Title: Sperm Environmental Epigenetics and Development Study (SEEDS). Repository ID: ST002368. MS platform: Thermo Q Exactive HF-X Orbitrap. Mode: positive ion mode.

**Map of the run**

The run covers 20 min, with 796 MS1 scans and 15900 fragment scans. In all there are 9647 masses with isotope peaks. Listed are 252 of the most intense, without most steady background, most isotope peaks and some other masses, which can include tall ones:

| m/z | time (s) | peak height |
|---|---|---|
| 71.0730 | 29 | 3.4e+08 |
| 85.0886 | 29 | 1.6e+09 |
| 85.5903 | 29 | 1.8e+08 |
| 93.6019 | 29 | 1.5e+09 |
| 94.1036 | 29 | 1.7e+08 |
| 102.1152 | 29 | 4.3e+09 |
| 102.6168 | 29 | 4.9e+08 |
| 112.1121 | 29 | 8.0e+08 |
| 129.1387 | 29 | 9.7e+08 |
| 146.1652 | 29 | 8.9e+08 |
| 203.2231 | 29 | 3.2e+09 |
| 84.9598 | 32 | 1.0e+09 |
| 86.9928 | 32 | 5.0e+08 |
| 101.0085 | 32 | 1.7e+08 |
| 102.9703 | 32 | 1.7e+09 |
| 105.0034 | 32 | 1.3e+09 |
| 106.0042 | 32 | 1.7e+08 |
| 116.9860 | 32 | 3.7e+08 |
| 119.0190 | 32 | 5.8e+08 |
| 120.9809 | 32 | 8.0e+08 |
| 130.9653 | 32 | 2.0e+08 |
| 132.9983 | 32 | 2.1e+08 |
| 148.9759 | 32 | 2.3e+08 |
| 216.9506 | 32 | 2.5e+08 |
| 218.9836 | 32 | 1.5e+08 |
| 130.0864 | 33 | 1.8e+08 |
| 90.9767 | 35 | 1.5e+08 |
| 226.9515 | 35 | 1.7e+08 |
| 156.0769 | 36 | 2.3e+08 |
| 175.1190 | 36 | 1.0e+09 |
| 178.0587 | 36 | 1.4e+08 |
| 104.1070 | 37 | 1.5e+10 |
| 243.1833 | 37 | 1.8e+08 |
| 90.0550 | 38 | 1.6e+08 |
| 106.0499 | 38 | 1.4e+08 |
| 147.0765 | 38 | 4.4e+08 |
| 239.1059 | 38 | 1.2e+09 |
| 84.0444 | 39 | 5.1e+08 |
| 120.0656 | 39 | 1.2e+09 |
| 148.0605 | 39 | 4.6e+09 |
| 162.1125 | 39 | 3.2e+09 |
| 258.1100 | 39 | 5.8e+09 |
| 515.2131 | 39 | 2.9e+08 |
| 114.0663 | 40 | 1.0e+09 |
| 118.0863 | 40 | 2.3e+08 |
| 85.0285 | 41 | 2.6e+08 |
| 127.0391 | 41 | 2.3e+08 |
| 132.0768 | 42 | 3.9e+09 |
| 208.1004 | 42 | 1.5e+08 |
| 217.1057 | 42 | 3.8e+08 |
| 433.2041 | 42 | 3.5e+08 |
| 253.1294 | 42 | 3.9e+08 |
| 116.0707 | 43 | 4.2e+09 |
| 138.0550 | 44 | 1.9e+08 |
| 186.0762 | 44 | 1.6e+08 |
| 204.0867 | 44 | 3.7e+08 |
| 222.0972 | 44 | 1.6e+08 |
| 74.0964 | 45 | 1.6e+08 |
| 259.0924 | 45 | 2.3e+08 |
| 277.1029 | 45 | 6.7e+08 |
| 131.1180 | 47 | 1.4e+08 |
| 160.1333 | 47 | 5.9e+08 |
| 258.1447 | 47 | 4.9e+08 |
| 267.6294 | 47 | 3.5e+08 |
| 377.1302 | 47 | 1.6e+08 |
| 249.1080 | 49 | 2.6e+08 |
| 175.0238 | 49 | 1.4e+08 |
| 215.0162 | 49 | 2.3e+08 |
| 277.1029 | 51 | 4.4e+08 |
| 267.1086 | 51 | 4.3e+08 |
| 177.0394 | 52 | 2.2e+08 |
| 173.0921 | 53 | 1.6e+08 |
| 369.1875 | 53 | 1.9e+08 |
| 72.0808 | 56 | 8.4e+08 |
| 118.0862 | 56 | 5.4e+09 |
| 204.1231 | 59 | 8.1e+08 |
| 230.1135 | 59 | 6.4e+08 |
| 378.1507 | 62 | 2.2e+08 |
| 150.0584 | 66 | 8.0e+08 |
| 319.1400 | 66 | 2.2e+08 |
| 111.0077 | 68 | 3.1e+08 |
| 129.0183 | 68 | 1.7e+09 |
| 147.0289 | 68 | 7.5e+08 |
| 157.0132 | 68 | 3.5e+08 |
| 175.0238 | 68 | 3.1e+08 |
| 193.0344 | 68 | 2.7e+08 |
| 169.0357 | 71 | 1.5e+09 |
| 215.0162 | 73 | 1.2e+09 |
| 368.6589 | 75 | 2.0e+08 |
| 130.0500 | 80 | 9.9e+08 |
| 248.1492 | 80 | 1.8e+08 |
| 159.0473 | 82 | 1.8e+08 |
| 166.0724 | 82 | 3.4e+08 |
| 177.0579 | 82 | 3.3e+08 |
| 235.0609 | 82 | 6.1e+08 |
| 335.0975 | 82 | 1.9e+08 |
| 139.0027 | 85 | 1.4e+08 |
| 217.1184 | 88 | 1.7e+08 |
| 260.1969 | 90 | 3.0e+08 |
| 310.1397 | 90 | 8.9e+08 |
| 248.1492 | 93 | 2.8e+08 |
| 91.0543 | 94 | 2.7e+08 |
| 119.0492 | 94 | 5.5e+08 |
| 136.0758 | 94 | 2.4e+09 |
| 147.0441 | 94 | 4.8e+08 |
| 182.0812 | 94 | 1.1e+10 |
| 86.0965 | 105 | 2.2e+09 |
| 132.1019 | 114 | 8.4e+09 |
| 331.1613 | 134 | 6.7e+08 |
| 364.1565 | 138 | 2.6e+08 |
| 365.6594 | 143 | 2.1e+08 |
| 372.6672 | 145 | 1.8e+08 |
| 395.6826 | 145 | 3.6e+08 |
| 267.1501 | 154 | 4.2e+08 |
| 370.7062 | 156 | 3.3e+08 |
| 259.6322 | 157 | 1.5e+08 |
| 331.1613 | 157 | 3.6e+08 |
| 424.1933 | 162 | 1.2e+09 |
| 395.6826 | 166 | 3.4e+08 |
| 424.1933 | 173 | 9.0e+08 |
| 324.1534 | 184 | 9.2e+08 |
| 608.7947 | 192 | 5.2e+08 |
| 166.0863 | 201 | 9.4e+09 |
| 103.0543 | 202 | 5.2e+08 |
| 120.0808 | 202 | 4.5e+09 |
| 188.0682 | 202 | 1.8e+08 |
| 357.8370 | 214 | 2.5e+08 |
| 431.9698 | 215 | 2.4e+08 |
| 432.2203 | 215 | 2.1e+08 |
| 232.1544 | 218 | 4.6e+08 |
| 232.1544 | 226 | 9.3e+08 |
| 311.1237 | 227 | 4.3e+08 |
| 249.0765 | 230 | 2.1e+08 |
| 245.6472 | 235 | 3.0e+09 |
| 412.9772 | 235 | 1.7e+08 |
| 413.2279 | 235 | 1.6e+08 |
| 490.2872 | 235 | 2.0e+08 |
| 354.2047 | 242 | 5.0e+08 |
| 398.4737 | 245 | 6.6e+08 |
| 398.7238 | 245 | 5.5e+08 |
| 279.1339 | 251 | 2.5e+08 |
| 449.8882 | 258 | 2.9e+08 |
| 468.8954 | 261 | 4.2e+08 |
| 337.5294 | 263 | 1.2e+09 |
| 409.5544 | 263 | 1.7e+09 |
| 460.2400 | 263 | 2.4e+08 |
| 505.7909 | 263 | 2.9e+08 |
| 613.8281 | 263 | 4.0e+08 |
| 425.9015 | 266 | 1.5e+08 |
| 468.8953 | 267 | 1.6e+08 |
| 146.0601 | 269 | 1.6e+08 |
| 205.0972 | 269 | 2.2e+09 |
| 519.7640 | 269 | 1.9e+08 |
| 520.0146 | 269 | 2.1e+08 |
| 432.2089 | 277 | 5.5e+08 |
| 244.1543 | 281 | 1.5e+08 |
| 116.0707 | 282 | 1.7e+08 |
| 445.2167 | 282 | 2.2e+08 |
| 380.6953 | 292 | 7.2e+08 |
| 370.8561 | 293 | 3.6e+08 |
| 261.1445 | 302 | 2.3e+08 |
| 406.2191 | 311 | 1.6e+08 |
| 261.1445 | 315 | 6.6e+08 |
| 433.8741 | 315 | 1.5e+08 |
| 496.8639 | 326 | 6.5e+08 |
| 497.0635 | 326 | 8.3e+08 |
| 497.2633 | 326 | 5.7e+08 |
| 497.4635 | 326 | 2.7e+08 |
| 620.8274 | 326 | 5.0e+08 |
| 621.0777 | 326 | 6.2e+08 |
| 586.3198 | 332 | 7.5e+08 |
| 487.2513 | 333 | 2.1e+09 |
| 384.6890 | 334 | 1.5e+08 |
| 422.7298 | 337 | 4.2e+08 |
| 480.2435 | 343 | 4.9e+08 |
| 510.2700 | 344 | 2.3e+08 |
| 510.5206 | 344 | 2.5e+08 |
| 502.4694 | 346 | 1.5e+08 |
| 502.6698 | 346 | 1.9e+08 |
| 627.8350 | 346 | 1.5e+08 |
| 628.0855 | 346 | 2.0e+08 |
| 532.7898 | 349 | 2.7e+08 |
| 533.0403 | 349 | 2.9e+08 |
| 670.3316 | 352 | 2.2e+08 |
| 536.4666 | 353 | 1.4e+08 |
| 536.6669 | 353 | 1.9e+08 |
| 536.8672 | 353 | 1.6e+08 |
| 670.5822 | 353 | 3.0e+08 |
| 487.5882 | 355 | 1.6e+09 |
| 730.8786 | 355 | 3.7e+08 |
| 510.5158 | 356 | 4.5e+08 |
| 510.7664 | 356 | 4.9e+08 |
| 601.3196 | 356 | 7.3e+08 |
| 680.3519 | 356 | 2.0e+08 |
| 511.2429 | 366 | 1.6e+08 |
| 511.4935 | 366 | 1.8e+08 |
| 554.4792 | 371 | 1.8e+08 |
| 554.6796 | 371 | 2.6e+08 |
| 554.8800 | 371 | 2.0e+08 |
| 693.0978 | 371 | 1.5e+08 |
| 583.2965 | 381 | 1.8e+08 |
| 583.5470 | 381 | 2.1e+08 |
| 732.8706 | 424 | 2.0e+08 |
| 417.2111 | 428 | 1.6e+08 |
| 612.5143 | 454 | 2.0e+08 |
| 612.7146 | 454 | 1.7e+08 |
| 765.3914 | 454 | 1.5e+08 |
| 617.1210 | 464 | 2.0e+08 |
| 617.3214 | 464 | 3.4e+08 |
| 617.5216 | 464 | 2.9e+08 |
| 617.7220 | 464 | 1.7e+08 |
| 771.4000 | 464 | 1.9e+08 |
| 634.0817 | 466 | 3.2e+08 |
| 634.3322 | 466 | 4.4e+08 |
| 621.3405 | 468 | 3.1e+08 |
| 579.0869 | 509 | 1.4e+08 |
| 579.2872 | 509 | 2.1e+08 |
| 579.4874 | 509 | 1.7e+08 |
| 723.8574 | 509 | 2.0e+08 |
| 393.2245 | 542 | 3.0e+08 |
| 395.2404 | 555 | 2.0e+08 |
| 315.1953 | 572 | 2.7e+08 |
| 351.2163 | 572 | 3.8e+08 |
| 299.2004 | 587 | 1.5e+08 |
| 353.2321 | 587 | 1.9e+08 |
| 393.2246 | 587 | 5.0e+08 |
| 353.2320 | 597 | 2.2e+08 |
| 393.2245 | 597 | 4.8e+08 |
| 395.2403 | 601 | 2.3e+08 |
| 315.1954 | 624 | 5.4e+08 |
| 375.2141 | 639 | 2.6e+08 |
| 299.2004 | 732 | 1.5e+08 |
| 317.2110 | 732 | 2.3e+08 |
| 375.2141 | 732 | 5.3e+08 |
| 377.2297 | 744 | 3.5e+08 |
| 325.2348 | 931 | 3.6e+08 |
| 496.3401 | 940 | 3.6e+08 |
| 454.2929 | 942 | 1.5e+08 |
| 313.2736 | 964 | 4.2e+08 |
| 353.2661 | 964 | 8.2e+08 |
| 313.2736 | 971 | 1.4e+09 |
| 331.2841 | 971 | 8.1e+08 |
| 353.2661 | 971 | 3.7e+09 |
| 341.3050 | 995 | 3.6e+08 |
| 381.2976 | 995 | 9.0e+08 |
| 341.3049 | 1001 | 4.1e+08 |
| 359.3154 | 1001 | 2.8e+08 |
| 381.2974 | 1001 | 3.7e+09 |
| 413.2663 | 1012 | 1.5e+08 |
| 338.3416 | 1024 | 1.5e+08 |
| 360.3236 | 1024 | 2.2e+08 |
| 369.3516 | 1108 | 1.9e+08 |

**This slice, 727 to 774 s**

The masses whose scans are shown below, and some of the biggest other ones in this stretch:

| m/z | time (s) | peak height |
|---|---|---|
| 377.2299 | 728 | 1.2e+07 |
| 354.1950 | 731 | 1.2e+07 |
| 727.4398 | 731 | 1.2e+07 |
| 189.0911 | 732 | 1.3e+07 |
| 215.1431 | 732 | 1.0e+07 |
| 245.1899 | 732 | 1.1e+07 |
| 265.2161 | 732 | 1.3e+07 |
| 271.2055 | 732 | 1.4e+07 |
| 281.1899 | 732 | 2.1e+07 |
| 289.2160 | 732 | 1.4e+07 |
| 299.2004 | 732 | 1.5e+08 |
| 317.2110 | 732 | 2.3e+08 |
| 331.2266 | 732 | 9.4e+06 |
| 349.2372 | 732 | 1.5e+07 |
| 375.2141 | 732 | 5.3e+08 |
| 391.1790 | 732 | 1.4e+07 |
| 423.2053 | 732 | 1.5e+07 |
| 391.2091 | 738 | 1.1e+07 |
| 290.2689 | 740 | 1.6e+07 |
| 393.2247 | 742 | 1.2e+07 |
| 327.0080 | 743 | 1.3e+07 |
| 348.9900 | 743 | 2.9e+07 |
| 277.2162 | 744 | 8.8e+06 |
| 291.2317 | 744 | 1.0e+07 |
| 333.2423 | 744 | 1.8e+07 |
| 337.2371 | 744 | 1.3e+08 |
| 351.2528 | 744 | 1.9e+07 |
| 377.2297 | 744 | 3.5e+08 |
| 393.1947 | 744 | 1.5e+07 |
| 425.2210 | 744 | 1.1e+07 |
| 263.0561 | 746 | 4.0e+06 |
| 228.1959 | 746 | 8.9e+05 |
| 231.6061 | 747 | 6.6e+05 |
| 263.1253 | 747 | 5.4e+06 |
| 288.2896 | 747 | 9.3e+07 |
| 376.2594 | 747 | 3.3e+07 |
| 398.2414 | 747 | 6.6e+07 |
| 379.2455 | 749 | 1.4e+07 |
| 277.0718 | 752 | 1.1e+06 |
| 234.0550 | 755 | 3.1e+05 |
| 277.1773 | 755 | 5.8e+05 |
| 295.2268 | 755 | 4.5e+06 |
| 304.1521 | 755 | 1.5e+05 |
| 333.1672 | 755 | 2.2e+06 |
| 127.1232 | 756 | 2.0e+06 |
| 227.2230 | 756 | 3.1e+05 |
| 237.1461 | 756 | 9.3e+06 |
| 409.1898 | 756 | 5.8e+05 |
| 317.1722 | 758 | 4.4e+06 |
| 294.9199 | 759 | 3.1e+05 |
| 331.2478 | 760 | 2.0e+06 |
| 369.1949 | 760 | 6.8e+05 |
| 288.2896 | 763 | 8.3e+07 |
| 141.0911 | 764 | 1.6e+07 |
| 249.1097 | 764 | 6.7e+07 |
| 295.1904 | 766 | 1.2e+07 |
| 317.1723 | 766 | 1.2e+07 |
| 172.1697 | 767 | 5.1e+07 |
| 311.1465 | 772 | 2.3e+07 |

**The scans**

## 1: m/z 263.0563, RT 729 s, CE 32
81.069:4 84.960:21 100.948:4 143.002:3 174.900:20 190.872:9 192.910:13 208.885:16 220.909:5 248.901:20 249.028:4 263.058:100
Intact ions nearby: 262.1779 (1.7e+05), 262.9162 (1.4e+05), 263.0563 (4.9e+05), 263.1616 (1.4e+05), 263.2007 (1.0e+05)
Reads as inorganic or metal-containing ion.

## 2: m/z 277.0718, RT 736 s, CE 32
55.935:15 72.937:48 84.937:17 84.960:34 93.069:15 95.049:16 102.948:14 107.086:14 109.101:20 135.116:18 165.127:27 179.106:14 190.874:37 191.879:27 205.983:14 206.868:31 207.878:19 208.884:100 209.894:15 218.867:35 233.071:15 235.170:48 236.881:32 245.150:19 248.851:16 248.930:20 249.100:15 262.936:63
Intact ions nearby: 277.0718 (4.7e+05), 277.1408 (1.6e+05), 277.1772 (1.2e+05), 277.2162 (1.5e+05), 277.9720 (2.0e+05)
Reads as inorganic or metal-containing ion. The spectrum may be mixed.

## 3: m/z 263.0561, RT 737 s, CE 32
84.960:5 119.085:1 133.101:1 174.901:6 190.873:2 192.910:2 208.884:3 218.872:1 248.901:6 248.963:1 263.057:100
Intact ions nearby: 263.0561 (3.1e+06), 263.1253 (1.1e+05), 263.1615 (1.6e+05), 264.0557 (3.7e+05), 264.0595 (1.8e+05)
Reads as inorganic or metal-containing ion.

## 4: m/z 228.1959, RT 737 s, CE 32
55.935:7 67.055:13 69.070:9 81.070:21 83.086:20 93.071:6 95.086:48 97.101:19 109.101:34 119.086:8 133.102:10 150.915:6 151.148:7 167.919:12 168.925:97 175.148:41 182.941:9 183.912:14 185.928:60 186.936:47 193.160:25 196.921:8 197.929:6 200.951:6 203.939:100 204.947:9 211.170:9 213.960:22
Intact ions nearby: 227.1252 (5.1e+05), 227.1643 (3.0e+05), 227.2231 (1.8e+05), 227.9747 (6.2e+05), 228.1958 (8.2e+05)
Composition C13H26NO2+; not identified further. Much of the strong signal is not assigned to this ion.

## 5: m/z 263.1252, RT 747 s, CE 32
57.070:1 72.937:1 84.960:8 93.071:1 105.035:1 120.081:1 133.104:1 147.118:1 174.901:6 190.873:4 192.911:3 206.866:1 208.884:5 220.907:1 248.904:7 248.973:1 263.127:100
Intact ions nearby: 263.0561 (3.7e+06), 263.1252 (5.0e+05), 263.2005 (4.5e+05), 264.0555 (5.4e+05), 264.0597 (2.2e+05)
Reads as inorganic or metal-containing ion. The spectrum may be mixed.

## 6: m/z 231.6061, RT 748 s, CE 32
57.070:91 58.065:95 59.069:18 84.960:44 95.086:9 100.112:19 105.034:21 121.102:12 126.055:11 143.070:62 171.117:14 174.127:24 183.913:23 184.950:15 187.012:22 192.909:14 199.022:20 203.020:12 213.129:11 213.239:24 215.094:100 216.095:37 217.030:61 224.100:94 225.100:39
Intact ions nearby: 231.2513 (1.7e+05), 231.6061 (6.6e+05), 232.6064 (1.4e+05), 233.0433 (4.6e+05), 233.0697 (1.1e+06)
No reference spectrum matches. No formula scored well. The spectrum may be mixed.

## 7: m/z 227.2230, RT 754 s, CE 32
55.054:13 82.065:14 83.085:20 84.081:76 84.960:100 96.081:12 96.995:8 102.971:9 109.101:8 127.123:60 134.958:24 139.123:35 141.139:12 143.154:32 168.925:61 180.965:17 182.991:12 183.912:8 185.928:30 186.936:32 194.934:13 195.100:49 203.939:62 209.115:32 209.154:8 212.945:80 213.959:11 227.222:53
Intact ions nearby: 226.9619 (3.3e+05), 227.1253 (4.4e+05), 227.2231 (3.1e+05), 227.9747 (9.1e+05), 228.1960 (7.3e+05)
Ion formula probably C12H27N4+. This spectrum alone may not be enough to confirm it. Much of the strong signal is not assigned to this ion. The spectrum may be mixed.

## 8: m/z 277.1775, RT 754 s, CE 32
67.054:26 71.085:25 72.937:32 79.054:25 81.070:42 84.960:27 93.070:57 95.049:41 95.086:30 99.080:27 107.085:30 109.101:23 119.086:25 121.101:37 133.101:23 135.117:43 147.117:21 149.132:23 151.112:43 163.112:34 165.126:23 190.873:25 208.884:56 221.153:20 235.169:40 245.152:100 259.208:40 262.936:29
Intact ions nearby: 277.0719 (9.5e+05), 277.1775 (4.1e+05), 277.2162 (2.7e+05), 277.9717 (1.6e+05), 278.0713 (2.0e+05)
Reads as inorganic or metal-containing ion. A better scan would help confirm this. The spectrum may be mixed.

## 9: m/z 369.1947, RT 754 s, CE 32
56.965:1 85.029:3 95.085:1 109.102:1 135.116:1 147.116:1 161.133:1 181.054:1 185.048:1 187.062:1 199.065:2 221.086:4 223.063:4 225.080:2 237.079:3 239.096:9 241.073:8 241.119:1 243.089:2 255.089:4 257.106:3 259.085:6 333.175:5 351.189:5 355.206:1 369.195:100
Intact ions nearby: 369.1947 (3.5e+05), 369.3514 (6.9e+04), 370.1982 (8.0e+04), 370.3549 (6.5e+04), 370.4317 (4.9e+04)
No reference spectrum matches. No formula scored well. Low-mass fragments fit 161.133 C12H17+, 147.116 C11H15+, 95.085 C7H11+, 85.029 C4H5O2+.

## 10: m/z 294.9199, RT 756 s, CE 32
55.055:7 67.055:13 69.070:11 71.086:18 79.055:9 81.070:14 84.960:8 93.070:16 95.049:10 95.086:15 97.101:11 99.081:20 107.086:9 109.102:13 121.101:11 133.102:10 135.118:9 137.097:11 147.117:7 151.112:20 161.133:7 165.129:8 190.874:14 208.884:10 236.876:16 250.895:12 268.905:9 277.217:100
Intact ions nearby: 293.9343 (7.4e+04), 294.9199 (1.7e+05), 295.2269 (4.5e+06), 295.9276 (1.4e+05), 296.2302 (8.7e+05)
Reads as inorganic or metal-containing ion. A better scan would help confirm this. The spectrum may be mixed.

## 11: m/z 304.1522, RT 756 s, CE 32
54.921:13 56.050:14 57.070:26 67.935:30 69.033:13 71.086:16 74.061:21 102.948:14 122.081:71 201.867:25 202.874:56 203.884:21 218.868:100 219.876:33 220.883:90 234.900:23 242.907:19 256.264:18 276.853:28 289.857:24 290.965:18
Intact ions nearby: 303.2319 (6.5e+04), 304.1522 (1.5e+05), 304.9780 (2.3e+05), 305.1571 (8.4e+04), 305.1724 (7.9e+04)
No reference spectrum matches. No formula scored well. Low-mass fragments fit 122.081 C4H12NO3+, 74.061 C3H8NO+, 71.086 C5H11+, 57.070 C4H9+, 56.050 C3H6N+.

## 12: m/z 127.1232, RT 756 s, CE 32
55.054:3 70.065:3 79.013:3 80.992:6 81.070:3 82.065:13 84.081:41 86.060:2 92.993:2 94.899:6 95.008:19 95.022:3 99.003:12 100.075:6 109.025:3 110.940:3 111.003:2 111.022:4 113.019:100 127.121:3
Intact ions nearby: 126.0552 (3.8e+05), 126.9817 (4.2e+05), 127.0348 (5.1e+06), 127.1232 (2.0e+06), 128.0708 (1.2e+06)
Ion formula probably C7H15N2+. This spectrum alone may not be enough to confirm it. Much of the strong signal is not assigned to this ion. The spectrum may be mixed.

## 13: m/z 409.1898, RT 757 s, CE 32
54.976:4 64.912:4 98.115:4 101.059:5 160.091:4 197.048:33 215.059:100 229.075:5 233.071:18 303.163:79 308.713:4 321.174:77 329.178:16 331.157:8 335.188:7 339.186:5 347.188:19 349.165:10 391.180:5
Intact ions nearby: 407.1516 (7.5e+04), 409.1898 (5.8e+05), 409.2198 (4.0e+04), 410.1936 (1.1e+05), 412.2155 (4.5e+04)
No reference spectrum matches. No formula scored well.

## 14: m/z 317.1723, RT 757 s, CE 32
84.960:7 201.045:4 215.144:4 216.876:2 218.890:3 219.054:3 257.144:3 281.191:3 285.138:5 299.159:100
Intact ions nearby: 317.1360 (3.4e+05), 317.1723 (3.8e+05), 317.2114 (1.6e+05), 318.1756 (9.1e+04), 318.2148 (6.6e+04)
Ion formula probably C17H26NaO4+. A better scan would help confirm this. The spectrum may be mixed.

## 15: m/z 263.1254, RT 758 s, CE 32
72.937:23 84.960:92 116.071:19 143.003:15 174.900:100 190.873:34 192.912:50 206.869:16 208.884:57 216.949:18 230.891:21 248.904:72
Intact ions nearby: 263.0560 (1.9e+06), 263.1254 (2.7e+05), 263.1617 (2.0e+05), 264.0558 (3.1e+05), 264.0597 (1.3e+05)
Reads as inorganic or metal-containing ion. The spectrum may be mixed.

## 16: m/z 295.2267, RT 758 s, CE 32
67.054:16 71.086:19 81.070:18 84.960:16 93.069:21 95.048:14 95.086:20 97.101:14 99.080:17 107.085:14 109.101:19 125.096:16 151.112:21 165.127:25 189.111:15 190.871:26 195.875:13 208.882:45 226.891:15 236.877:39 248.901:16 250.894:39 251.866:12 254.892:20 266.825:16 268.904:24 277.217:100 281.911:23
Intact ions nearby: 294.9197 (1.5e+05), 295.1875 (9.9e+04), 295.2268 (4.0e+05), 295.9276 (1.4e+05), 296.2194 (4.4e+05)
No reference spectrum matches. No formula scored well. Neutral losses: H2O to 277.217. Low-mass fragments fit 165.127 C11H17O+, 151.112 C10H15O+, 125.096 C8H13O+, 109.101 C8H13+, 107.085 C8H11+, 99.080 C6H11O+, 97.101 C7H13+, 95.086 C7H11+, 93.069 C7H9+, 81.070 C6H9+, 71.086 C5H11+, 67.054 C5H7+. The spectrum may be mixed.

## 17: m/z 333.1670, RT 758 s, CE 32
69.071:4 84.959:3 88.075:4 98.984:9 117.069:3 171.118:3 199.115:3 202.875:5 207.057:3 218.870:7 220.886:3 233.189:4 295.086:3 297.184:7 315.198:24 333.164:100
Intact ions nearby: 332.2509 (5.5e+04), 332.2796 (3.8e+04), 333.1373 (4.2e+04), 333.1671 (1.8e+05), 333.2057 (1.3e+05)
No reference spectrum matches. No formula scored well. Low-mass fragments fit 171.118 C13H15+, 88.075 C4H10NO+.

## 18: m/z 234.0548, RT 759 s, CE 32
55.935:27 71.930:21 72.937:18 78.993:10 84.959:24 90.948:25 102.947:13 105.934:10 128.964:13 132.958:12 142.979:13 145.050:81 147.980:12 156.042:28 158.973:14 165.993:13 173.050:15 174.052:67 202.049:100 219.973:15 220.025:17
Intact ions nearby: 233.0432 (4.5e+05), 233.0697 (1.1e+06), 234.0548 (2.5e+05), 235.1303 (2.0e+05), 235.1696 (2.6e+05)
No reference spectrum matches. No formula scored well. Low-mass fragments fit 145.050 C6H9O4+. The spectrum may be mixed.

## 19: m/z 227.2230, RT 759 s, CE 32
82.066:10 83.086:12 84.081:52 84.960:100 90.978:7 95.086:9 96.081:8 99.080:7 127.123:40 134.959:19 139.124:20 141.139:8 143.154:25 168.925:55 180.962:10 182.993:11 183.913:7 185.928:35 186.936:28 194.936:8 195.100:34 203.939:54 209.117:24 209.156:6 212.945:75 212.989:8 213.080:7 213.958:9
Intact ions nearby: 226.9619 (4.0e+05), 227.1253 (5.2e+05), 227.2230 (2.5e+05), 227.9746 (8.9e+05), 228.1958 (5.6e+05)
Ion formula probably C12H27N4+. This spectrum alone may not be enough to confirm it. Much of the strong signal is not assigned to this ion. The spectrum may be mixed.

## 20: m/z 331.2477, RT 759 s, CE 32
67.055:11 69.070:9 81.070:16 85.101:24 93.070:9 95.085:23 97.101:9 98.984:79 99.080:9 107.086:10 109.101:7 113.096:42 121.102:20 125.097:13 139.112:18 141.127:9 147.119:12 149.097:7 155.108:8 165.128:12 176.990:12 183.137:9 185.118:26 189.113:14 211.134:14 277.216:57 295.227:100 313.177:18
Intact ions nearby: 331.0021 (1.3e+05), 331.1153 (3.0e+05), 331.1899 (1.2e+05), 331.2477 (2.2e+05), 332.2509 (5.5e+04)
C18H35O5+; most likely C18H34O5 as [M+H]+. No structure assigned. The spectrum may be mixed.
Peak formulas, by exact mass:
  67.055: C5H7+
  69.070: C5H9+
  81.070: C6H9+
  85.101: C6H13+
  93.070: C7H9+
  95.085: C7H11+
  97.101: C7H13+
  99.080: C6H11O+
  107.086: C8H11+
  109.101: C8H13+
  113.096: C7H13O+
  121.102: C9H13+
  125.097: C8H13O+
  139.112: C9H15O+ loss of C9H20O4
  141.127: C9H17O+ loss of C9H18O4
  149.097: C10H13O+
  165.128: C11H17O+
  183.137: C11H19O2+ loss of C7H16O3
  185.118: C10H17O3+ loss of C8H18O2
  189.113: C9H17O4+ loss of C9H18O
  277.216: C18H29O2+ loss of 3 H2O
  295.227: C18H31O3+ loss of 2 H2O

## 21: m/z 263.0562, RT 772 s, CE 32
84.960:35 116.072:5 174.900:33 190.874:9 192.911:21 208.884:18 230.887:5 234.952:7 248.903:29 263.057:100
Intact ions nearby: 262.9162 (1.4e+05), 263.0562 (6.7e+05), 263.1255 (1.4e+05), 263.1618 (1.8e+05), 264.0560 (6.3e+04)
Reads as inorganic or metal-containing ion.

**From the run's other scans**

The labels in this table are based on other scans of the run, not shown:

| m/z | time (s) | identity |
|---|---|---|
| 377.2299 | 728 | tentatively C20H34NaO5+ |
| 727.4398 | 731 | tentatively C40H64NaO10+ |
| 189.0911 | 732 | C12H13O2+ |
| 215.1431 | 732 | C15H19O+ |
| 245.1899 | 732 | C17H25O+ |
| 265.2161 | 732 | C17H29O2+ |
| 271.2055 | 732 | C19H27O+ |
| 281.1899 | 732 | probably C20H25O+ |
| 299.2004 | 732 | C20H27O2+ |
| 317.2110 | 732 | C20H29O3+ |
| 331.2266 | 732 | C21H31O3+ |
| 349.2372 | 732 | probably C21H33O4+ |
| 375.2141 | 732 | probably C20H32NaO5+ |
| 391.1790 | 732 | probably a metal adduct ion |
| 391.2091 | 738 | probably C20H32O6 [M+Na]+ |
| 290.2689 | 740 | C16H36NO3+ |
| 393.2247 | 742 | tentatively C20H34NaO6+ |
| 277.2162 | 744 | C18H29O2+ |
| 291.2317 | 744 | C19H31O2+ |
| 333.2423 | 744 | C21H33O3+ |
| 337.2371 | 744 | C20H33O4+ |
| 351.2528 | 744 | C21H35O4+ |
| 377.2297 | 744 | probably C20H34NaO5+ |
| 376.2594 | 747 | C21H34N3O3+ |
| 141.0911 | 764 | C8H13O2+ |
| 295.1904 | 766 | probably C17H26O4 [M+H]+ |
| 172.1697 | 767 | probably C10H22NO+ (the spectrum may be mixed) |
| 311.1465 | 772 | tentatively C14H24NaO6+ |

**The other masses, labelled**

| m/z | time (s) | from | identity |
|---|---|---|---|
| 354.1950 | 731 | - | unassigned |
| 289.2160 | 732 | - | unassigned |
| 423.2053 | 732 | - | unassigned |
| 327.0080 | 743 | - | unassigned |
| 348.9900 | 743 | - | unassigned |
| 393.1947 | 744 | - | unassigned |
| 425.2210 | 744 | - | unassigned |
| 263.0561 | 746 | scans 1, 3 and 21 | probably an inorganic or metal-containing ion |
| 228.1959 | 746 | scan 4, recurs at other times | probably C13H26NO2+ (the spectrum may be mixed) (perhaps background, or a peak's tail) |
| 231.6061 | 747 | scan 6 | unassigned |
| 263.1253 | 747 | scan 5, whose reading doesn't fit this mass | unassigned |
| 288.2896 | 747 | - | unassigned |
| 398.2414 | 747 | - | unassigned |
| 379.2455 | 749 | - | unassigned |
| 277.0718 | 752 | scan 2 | probably an inorganic or metal-containing ion |
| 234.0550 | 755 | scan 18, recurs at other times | unassigned (perhaps background, or a peak's tail) |
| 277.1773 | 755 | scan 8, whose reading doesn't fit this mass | unassigned |
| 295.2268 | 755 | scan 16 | unassigned |
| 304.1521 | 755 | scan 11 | unassigned |
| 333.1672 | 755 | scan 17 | unassigned |
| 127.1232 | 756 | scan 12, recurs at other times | tentatively C7H15N2+ (the spectrum may be mixed) (perhaps background, or a peak's tail) |
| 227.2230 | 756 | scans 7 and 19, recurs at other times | tentatively C12H27N4+ (the spectrum may be mixed) (perhaps background, or a peak's tail) |
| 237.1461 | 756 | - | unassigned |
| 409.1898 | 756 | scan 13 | unassigned |
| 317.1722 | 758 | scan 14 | tentatively C17H26NaO4+ (the spectrum may be mixed) |
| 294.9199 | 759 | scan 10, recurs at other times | probably an inorganic or metal-containing ion (perhaps background, or a peak's tail) |
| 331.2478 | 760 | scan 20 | probably C18H34O5 [M+H]+ (the spectrum may be mixed) |
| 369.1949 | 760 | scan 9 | unassigned |
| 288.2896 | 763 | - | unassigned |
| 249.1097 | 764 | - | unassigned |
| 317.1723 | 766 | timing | probably [M+Na]+ of the molecule that gives 295.1904 (C17H26O4) |

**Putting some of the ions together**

- At 766 s, 2 masses probably come from one molecule, C17H26O4: 295.1904 [M+H]+ and 317.1723 [M+Na]+.